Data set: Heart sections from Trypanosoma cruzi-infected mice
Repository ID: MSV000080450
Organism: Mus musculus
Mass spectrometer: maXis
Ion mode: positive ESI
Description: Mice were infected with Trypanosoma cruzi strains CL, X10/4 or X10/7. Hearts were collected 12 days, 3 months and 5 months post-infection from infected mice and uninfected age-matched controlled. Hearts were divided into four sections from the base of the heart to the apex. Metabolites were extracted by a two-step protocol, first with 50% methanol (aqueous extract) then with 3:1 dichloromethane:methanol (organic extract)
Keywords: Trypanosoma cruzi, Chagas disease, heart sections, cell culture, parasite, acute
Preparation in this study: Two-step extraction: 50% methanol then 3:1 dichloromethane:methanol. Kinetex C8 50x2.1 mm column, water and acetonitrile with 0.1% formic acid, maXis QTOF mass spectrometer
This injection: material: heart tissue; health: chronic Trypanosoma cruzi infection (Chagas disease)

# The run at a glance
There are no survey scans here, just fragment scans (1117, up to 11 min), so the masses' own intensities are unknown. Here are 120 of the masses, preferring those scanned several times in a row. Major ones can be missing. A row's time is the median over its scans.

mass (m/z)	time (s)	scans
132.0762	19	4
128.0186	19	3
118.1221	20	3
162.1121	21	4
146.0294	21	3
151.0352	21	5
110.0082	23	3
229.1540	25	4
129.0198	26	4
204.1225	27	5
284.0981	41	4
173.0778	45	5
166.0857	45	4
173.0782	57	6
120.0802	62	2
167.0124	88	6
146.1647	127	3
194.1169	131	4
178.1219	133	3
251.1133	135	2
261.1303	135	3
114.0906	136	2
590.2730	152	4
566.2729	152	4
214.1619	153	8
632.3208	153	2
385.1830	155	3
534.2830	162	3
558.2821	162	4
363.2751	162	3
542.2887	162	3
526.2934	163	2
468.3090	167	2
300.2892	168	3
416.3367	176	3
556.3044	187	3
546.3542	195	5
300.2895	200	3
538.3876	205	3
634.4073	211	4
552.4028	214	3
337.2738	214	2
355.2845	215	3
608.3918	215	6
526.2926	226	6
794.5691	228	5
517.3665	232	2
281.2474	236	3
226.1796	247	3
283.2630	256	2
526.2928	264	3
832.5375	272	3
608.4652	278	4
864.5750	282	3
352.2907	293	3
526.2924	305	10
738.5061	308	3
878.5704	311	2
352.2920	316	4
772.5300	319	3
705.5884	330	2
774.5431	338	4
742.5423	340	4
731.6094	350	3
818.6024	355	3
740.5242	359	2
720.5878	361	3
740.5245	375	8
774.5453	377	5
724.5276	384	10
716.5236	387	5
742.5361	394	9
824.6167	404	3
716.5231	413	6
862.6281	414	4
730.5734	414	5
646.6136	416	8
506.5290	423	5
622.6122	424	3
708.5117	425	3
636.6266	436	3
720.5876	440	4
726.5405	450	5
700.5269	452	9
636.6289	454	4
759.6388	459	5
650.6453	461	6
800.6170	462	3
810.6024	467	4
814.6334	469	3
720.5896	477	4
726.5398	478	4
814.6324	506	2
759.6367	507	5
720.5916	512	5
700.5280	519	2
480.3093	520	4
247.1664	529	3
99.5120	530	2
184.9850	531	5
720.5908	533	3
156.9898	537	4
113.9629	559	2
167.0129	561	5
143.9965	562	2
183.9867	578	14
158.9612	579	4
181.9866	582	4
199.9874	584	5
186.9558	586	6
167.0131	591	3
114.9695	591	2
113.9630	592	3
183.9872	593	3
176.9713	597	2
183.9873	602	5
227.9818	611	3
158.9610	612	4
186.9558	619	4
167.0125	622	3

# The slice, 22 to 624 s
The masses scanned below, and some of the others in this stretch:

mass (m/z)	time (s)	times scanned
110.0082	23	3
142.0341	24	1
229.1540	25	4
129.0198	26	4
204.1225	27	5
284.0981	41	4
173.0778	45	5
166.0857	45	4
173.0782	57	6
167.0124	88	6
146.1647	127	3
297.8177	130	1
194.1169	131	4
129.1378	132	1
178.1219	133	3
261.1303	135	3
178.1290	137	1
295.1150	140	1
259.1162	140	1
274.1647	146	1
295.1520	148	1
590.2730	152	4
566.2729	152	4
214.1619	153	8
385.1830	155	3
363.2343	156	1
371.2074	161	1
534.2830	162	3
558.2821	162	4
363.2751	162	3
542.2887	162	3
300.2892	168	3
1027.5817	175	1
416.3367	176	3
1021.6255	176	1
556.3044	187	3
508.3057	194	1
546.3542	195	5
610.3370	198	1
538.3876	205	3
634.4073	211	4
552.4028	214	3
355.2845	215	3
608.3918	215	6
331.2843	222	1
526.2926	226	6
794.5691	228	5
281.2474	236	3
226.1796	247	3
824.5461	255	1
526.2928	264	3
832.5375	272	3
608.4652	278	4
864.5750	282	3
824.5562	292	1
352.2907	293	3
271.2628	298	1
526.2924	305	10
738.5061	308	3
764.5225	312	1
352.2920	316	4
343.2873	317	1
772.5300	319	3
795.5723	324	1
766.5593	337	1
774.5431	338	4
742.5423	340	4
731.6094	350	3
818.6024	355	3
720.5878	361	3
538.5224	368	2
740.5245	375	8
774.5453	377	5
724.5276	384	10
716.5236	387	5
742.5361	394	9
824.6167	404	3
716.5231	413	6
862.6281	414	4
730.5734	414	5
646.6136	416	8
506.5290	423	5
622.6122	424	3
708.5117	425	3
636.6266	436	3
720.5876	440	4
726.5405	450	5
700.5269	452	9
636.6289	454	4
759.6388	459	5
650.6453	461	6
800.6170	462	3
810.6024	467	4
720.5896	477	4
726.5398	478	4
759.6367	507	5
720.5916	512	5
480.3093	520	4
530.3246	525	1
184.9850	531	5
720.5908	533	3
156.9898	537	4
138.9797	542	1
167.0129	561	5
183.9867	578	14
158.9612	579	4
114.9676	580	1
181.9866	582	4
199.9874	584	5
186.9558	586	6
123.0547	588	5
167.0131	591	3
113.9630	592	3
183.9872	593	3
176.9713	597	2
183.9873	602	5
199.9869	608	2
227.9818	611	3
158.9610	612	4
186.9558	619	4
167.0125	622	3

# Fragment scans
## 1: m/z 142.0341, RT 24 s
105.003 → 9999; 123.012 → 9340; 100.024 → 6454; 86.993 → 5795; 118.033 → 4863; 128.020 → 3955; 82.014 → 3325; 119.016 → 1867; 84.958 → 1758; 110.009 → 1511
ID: Precursor loses C2H2O to 100.024, C2H4O2 to 82.014.

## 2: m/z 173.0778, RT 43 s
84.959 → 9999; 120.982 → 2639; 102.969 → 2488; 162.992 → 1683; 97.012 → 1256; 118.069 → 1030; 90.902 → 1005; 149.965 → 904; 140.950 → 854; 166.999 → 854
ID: No annotation.

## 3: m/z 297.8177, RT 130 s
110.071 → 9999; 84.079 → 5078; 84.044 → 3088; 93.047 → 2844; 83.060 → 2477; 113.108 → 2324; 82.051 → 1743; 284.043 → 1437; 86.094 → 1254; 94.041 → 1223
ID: Low-mass fragments fit 84.079 C5H10N+, 84.044 C4H6NO+, 83.060 C4H7N2+.

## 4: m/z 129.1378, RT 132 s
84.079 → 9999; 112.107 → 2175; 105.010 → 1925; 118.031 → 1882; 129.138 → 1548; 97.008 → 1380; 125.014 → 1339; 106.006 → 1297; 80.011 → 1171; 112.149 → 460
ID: Ion formula C7H17N2+; adduct and structure open. A better scan would help confirm this.

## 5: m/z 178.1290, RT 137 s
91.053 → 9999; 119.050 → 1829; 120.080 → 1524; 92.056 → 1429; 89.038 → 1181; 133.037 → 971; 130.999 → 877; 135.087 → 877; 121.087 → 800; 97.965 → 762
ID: No confident match or formula.

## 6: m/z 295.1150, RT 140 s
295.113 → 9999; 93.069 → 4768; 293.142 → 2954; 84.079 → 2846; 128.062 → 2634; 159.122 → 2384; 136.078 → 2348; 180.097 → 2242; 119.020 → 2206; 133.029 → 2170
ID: Low-mass fragments fit 93.069 C7H9+, 84.079 C5H10N+.

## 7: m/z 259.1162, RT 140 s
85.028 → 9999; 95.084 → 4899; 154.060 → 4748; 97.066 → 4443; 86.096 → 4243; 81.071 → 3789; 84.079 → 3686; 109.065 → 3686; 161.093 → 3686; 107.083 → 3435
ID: Low-mass fragments fit 154.060 C6H8N3O2+, 109.065 C7H9O+, 86.096 C5H12N+, 85.028 C4H5O2+.

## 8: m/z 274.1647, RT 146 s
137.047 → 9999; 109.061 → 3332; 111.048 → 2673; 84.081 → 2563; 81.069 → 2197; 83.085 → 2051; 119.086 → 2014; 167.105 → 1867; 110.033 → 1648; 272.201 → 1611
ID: Low-mass fragments fit 84.081 C5H10N+, 83.085 C6H11+, 81.069 C6H9+.

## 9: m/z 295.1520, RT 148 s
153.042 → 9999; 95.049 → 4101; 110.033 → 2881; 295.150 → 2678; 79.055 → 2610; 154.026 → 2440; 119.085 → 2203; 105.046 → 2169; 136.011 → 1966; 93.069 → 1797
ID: Low-mass fragments fit 119.085 C9H11+, 95.049 C6H7O+, 93.069 C7H9+.

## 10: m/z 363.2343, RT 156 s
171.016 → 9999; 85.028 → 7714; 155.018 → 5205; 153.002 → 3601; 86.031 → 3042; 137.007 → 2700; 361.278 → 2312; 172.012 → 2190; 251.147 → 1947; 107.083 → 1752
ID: Low-mass fragments fit 85.028 C4H5O2+.

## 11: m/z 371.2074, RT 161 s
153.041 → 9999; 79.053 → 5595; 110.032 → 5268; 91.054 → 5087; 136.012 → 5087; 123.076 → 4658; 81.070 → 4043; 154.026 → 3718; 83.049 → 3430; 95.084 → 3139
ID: Low-mass fragments fit 91.054 C7H7+, 83.049 C5H7O+, 81.070 C6H9+.

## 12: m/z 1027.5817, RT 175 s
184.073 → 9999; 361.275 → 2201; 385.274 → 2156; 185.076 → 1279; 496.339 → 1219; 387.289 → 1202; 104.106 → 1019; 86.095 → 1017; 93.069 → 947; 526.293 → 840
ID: Low-mass fragments fit 104.106 C5H14NO+, 93.069 C7H9+, 86.095 C5H12N+.

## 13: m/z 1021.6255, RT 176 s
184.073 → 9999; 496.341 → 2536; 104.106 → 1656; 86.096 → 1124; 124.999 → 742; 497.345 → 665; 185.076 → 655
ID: Low-mass fragments fit 104.106 C5H14NO+, 86.096 C5H12N+.

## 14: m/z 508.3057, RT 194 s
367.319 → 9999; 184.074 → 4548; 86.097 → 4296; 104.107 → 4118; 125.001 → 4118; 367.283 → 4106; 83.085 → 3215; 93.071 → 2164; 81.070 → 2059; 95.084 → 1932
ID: Ion formula C24H47NO8P+; adduct and structure open. A better scan would help confirm this. Estimated probability 0.93.
Annotated peaks:
- 81.070 = C6H9+
- 83.085 = C6H11+
- 86.097 = C5H12N+
- 95.084 = C7H11+
- 104.107 = C5H14NO+
- 367.283 = C22H39O4+
- 367.319 = C23H43O3+

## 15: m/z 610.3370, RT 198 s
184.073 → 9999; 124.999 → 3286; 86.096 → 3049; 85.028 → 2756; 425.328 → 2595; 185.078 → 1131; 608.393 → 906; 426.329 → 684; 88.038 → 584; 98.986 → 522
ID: Tentatively the lipid PS 22:1;O (C28H52NO11P, [M+H]+). Estimated probability 0.70.
Annotated peaks:
- 85.028 = C4H5O2+
- 86.096 = C5H12N+
- 88.038 = C3H6NO2+

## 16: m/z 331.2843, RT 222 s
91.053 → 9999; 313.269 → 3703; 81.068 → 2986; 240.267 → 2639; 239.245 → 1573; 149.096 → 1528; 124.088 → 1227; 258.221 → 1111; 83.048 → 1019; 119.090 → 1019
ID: Tentative composition C19H39O4+. Estimated probability 0.85.
Annotated peaks:
- 83.048 = C5H7O+
- 91.053 = C7H7+
- 149.096 = C10H13O+

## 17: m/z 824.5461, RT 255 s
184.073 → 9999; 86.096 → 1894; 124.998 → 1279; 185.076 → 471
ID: Tentative composition C45H79NO10P+.
Annotated peaks:
- 86.096 = C5H12N+

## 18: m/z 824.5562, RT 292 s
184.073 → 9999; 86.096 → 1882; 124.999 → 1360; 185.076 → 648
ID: Likely the lipid PC 36:2 (C44H84NO8P, [M+K]+). Another ion of the same compound would help confirm this. Estimated probability 0.73.
Annotated peaks:
- 86.096 = C5H12N+

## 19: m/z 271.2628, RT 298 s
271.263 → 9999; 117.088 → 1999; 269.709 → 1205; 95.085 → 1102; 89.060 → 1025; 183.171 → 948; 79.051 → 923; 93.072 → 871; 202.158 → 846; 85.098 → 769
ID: C17H35O2+; most likely C17H34O2 as [M+H]+. No structure assigned.

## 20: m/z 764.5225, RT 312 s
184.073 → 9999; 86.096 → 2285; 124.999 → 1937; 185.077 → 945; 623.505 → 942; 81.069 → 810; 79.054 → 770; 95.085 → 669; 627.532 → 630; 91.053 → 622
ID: Tentative composition C43H75NO8P+. Estimated probability 0.76.
Annotated peaks:
- 79.054 = C6H7+
- 81.069 = C6H9+
- 86.096 = C5H12N+
- 91.053 = C7H7+
- 95.085 = C7H11+
- 627.532 = C41H71O4+

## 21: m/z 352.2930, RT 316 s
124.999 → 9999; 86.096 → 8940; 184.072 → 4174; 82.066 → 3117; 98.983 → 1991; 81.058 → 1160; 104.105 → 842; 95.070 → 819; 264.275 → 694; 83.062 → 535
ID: Low-mass fragments fit 86.096 C5H12N+, 82.066 C5H8N+.

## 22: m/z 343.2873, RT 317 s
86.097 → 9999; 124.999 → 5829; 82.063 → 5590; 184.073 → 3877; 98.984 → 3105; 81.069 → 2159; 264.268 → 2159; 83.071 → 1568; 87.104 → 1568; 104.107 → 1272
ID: Low-mass fragments fit 104.107 C5H14NO+, 86.097 C5H12N+.

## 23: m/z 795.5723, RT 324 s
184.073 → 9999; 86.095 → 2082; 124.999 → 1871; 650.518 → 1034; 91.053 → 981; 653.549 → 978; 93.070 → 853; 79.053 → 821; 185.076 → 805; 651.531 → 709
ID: Ion formula C45H81NO8P+; adduct and structure open. The selected precursor is its M+1 isotope peak. Estimated probability 0.94.

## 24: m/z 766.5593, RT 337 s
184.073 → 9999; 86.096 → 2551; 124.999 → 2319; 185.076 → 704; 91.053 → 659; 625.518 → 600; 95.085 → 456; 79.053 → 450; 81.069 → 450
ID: Low-mass fragments fit 91.053 C7H7+, 86.096 C5H12N+.

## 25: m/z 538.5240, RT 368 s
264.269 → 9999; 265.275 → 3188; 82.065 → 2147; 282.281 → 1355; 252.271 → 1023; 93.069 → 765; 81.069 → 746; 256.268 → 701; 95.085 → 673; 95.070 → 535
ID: Likely the lipid Cer 34:1;O2 (C34H67NO3, [M+H]+). Estimated probability 0.75.
Annotated peaks:
- 81.069 = C6H9+
- 82.065 = C5H8N+
- 93.069 = C7H9+
- 95.085 = C7H11+
- 264.269 = C18H34N+

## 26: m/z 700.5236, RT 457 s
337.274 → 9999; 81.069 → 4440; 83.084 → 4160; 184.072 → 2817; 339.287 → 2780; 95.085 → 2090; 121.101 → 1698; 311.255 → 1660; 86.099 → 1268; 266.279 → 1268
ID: Tentative composition C39H75NO7P+. Estimated probability 0.74. Likely class: Glycerophospholipids.
Annotated peaks:
- 81.069 = C6H9+
- 83.084 = C6H11+
- 95.085 = C7H11+
- 121.101 = C9H13+
- 311.255 = C19H35O3+
- 337.274 = C21H37O3+
- 339.287 = C21H39O3+

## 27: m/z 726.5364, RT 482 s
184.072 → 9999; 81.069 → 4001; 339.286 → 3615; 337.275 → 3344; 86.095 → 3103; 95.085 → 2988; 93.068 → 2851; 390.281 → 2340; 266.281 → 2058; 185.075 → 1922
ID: Low-mass fragments fit 95.085 C7H11+, 81.069 C6H9+.

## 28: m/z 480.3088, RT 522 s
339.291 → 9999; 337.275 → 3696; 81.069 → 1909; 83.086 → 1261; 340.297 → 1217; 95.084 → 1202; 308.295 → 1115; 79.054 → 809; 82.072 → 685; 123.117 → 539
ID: Ion formula C23H47NO7P+; adduct and structure open. A better scan would help confirm this.

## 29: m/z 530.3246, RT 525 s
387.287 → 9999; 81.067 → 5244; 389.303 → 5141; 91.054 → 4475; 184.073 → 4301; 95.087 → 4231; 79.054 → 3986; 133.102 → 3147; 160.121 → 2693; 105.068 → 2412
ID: Precursor loses C2H8NO4P to 389.303. Low-mass fragments fit 91.054 C7H7+, 79.054 C6H7+. Candidate ion formulas, none certain: C25H50NNaO7P+ 0.11.

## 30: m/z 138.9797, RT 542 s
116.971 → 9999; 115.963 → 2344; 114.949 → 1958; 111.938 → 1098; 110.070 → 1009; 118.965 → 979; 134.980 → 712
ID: Likely inorganic or metal-containing ion. Estimated probability 0.80.

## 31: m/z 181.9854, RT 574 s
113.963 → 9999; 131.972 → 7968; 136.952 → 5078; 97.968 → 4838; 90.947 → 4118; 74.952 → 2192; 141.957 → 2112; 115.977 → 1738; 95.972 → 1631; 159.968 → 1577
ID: Likely inorganic or metal-containing ion. Estimated probability 0.80.

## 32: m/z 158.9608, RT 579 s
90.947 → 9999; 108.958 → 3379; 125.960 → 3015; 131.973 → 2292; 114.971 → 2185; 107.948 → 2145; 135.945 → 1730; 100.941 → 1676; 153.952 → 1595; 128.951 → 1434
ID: Likely inorganic or metal-containing ion. Estimated probability 0.80.

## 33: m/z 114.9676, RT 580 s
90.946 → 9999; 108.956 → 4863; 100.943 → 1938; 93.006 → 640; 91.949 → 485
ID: Likely inorganic or metal-containing ion. Estimated probability 0.80.

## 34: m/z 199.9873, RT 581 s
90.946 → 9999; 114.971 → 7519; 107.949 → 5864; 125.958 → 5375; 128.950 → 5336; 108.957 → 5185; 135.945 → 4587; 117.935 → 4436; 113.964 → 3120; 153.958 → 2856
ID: Likely inorganic or metal-containing ion. A better scan would help confirm this. Estimated probability 0.78.

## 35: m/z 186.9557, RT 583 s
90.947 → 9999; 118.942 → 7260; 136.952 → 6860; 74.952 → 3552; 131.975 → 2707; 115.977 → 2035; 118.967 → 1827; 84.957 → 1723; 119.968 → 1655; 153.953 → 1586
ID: Likely inorganic or metal-containing ion. Estimated probability 0.80.

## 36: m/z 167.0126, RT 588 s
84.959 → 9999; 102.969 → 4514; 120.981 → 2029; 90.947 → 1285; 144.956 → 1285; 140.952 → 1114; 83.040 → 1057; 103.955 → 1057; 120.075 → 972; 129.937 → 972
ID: Likely calcium adduct ion: CaC5H7N2O2+. A better scan would help confirm this. Estimated probability 0.78.

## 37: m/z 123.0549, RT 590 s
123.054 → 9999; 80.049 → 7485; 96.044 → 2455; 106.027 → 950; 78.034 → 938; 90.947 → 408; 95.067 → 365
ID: Likely Nicotinamide, NC(=O)c1cccnc1 (C6H6N2O, [M+H]+). Estimated probability 0.88.
Possible structures for C6H6N2O [M+H]+ (probability):
- Nicotinamide, NC(=O)c1cccnc1: 0.88
- not listed: 0.12
Annotated peaks:
- 78.034 = C5H4N+
- 80.049 = C5H6N+
- 96.044 = C5H6NO+
- 123.054 = C6H7N2O+ (precursor)

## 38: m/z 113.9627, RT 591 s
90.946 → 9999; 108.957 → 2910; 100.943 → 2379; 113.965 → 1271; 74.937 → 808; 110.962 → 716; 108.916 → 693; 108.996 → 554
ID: Likely inorganic or metal-containing ion. Estimated probability 0.80.

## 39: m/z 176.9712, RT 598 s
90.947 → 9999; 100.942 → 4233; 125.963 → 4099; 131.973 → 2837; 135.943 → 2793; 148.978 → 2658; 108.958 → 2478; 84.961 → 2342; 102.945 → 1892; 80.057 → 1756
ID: Likely inorganic or metal-containing ion. A better scan would help confirm this. Estimated probability 0.76.

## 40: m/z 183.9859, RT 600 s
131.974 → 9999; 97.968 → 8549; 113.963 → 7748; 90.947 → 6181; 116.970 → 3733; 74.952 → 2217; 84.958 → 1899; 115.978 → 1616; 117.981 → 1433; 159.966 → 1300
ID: Likely inorganic or metal-containing ion. Estimated probability 0.80.

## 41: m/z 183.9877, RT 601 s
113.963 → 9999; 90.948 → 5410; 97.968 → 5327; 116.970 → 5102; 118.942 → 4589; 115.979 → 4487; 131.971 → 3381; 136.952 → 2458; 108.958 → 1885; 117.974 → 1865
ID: Likely inorganic or metal-containing ion. Estimated probability 0.80.

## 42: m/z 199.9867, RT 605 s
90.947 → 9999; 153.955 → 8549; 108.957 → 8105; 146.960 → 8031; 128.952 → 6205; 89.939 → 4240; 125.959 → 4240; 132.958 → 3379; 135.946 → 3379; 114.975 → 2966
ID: Likely inorganic or metal-containing ion. A better scan would help confirm this. Estimated probability 0.73.

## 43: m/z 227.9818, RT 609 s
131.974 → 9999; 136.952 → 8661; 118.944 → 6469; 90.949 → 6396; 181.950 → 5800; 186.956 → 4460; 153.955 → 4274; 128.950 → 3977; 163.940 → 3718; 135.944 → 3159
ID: Likely inorganic or metal-containing ion. A better scan would help confirm this. Estimated probability 0.78.

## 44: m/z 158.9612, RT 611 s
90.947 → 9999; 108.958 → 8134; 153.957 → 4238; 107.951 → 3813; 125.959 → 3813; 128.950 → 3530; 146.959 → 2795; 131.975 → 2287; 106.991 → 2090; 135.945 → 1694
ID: Likely inorganic or metal-containing ion. Estimated probability 0.80.

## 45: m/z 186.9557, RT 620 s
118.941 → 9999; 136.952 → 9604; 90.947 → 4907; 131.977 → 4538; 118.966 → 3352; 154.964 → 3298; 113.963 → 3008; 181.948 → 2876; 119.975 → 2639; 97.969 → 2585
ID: Likely inorganic or metal-containing ion. Estimated probability 0.80.

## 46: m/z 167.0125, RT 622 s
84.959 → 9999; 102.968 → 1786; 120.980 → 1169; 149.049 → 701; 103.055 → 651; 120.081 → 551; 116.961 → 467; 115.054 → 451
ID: Likely inorganic or metal-containing ion. Estimated probability 0.80.

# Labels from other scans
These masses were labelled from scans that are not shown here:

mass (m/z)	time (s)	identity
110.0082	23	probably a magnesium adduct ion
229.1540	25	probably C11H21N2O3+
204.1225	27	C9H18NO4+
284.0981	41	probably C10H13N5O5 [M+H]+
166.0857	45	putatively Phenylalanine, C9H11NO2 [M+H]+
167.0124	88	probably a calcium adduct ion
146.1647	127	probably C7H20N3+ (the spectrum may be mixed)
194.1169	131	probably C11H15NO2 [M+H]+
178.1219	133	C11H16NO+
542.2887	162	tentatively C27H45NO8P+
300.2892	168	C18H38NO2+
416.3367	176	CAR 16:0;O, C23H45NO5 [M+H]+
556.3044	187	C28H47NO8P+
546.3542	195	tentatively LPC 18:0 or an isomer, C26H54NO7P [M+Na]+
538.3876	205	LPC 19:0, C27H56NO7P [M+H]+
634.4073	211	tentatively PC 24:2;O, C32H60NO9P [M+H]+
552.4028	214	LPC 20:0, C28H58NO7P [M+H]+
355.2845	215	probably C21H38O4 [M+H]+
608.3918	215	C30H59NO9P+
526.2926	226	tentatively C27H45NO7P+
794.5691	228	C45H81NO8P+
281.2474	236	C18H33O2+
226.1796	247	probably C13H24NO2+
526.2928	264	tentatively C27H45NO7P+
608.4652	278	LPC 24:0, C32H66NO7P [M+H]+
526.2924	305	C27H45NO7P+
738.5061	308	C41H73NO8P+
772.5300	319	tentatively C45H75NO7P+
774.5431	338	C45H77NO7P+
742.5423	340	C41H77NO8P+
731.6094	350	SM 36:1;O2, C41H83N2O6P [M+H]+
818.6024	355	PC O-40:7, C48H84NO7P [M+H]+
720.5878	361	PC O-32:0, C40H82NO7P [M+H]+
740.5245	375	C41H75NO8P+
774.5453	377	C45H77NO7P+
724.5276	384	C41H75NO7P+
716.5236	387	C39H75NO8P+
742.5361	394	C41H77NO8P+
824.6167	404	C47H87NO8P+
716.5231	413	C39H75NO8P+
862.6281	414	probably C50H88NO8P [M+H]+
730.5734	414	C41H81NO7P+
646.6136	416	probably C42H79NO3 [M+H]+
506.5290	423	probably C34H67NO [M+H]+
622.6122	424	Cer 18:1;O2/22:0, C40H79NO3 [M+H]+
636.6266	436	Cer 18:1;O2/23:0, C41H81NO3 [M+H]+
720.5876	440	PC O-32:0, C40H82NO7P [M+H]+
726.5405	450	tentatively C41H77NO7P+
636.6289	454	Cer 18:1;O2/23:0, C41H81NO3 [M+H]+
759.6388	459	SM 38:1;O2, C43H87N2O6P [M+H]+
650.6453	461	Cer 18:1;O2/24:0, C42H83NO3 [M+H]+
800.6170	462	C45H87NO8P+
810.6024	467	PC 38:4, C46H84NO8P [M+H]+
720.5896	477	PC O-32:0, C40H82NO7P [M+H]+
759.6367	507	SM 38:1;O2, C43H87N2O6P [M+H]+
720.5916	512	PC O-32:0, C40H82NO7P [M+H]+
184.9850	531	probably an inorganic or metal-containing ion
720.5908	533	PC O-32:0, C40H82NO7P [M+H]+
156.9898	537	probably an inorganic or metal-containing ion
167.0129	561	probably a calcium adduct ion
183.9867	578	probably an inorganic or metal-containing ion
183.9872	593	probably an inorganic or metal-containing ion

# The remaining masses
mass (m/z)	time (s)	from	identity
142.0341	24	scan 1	not assigned
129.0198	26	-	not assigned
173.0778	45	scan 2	not assigned
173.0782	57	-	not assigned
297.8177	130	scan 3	not assigned
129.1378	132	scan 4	probably C7H17N2+
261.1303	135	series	probably an ethoxylated polymer, in a series 44.026 Da apart in neutral mass
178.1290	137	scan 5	not assigned
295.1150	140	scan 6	not assigned
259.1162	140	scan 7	not assigned
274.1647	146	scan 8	not assigned
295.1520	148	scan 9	not assigned
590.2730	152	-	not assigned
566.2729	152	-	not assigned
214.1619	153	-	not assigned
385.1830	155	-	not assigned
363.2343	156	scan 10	not assigned
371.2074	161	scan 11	not assigned
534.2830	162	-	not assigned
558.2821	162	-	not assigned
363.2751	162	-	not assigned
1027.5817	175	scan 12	not assigned
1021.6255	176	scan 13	not assigned
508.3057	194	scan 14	probably C24H47NO8P+
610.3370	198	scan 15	tentatively PS 22:1;O, C28H52NO11P [M+H]+
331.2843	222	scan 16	tentatively C19H39O4+
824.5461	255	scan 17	tentatively C45H79NO10P+
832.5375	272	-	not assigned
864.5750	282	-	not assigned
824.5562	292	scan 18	likely PC 36:2, C44H84NO8P [M+K]+
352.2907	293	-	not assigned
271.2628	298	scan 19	probably C17H34O2 [M+H]+
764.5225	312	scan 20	tentatively C43H75NO8P+
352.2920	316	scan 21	not assigned
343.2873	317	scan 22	not assigned
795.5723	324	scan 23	perhaps an isotope peak of C45H81NO8P+
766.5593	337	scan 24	not assigned
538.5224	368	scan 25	likely Cer 34:1;O2, C34H67NO3 [M+H]+
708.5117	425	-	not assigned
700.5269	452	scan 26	tentatively C39H75NO7P+
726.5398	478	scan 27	not assigned
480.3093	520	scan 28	probably C23H47NO7P+
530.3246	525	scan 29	not assigned
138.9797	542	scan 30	probably an inorganic or metal-containing ion
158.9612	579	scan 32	probably an inorganic or metal-containing ion
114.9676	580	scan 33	probably an inorganic or metal-containing ion
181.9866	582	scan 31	probably an inorganic or metal-containing ion
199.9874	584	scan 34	probably an inorganic or metal-containing ion
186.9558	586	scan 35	probably an inorganic or metal-containing ion
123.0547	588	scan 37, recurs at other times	likely Nicotinamide, C6H6N2O [M+H]+ (perhaps background, or a peak's tail)
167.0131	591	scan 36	probably a calcium adduct ion
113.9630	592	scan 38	probably an inorganic or metal-containing ion
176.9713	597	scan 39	probably an inorganic or metal-containing ion
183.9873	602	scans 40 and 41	probably an inorganic or metal-containing ion
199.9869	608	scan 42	probably an inorganic or metal-containing ion
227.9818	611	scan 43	probably an inorganic or metal-containing ion
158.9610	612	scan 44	probably an inorganic or metal-containing ion
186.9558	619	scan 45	probably an inorganic or metal-containing ion
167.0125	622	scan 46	probably an inorganic or metal-containing ion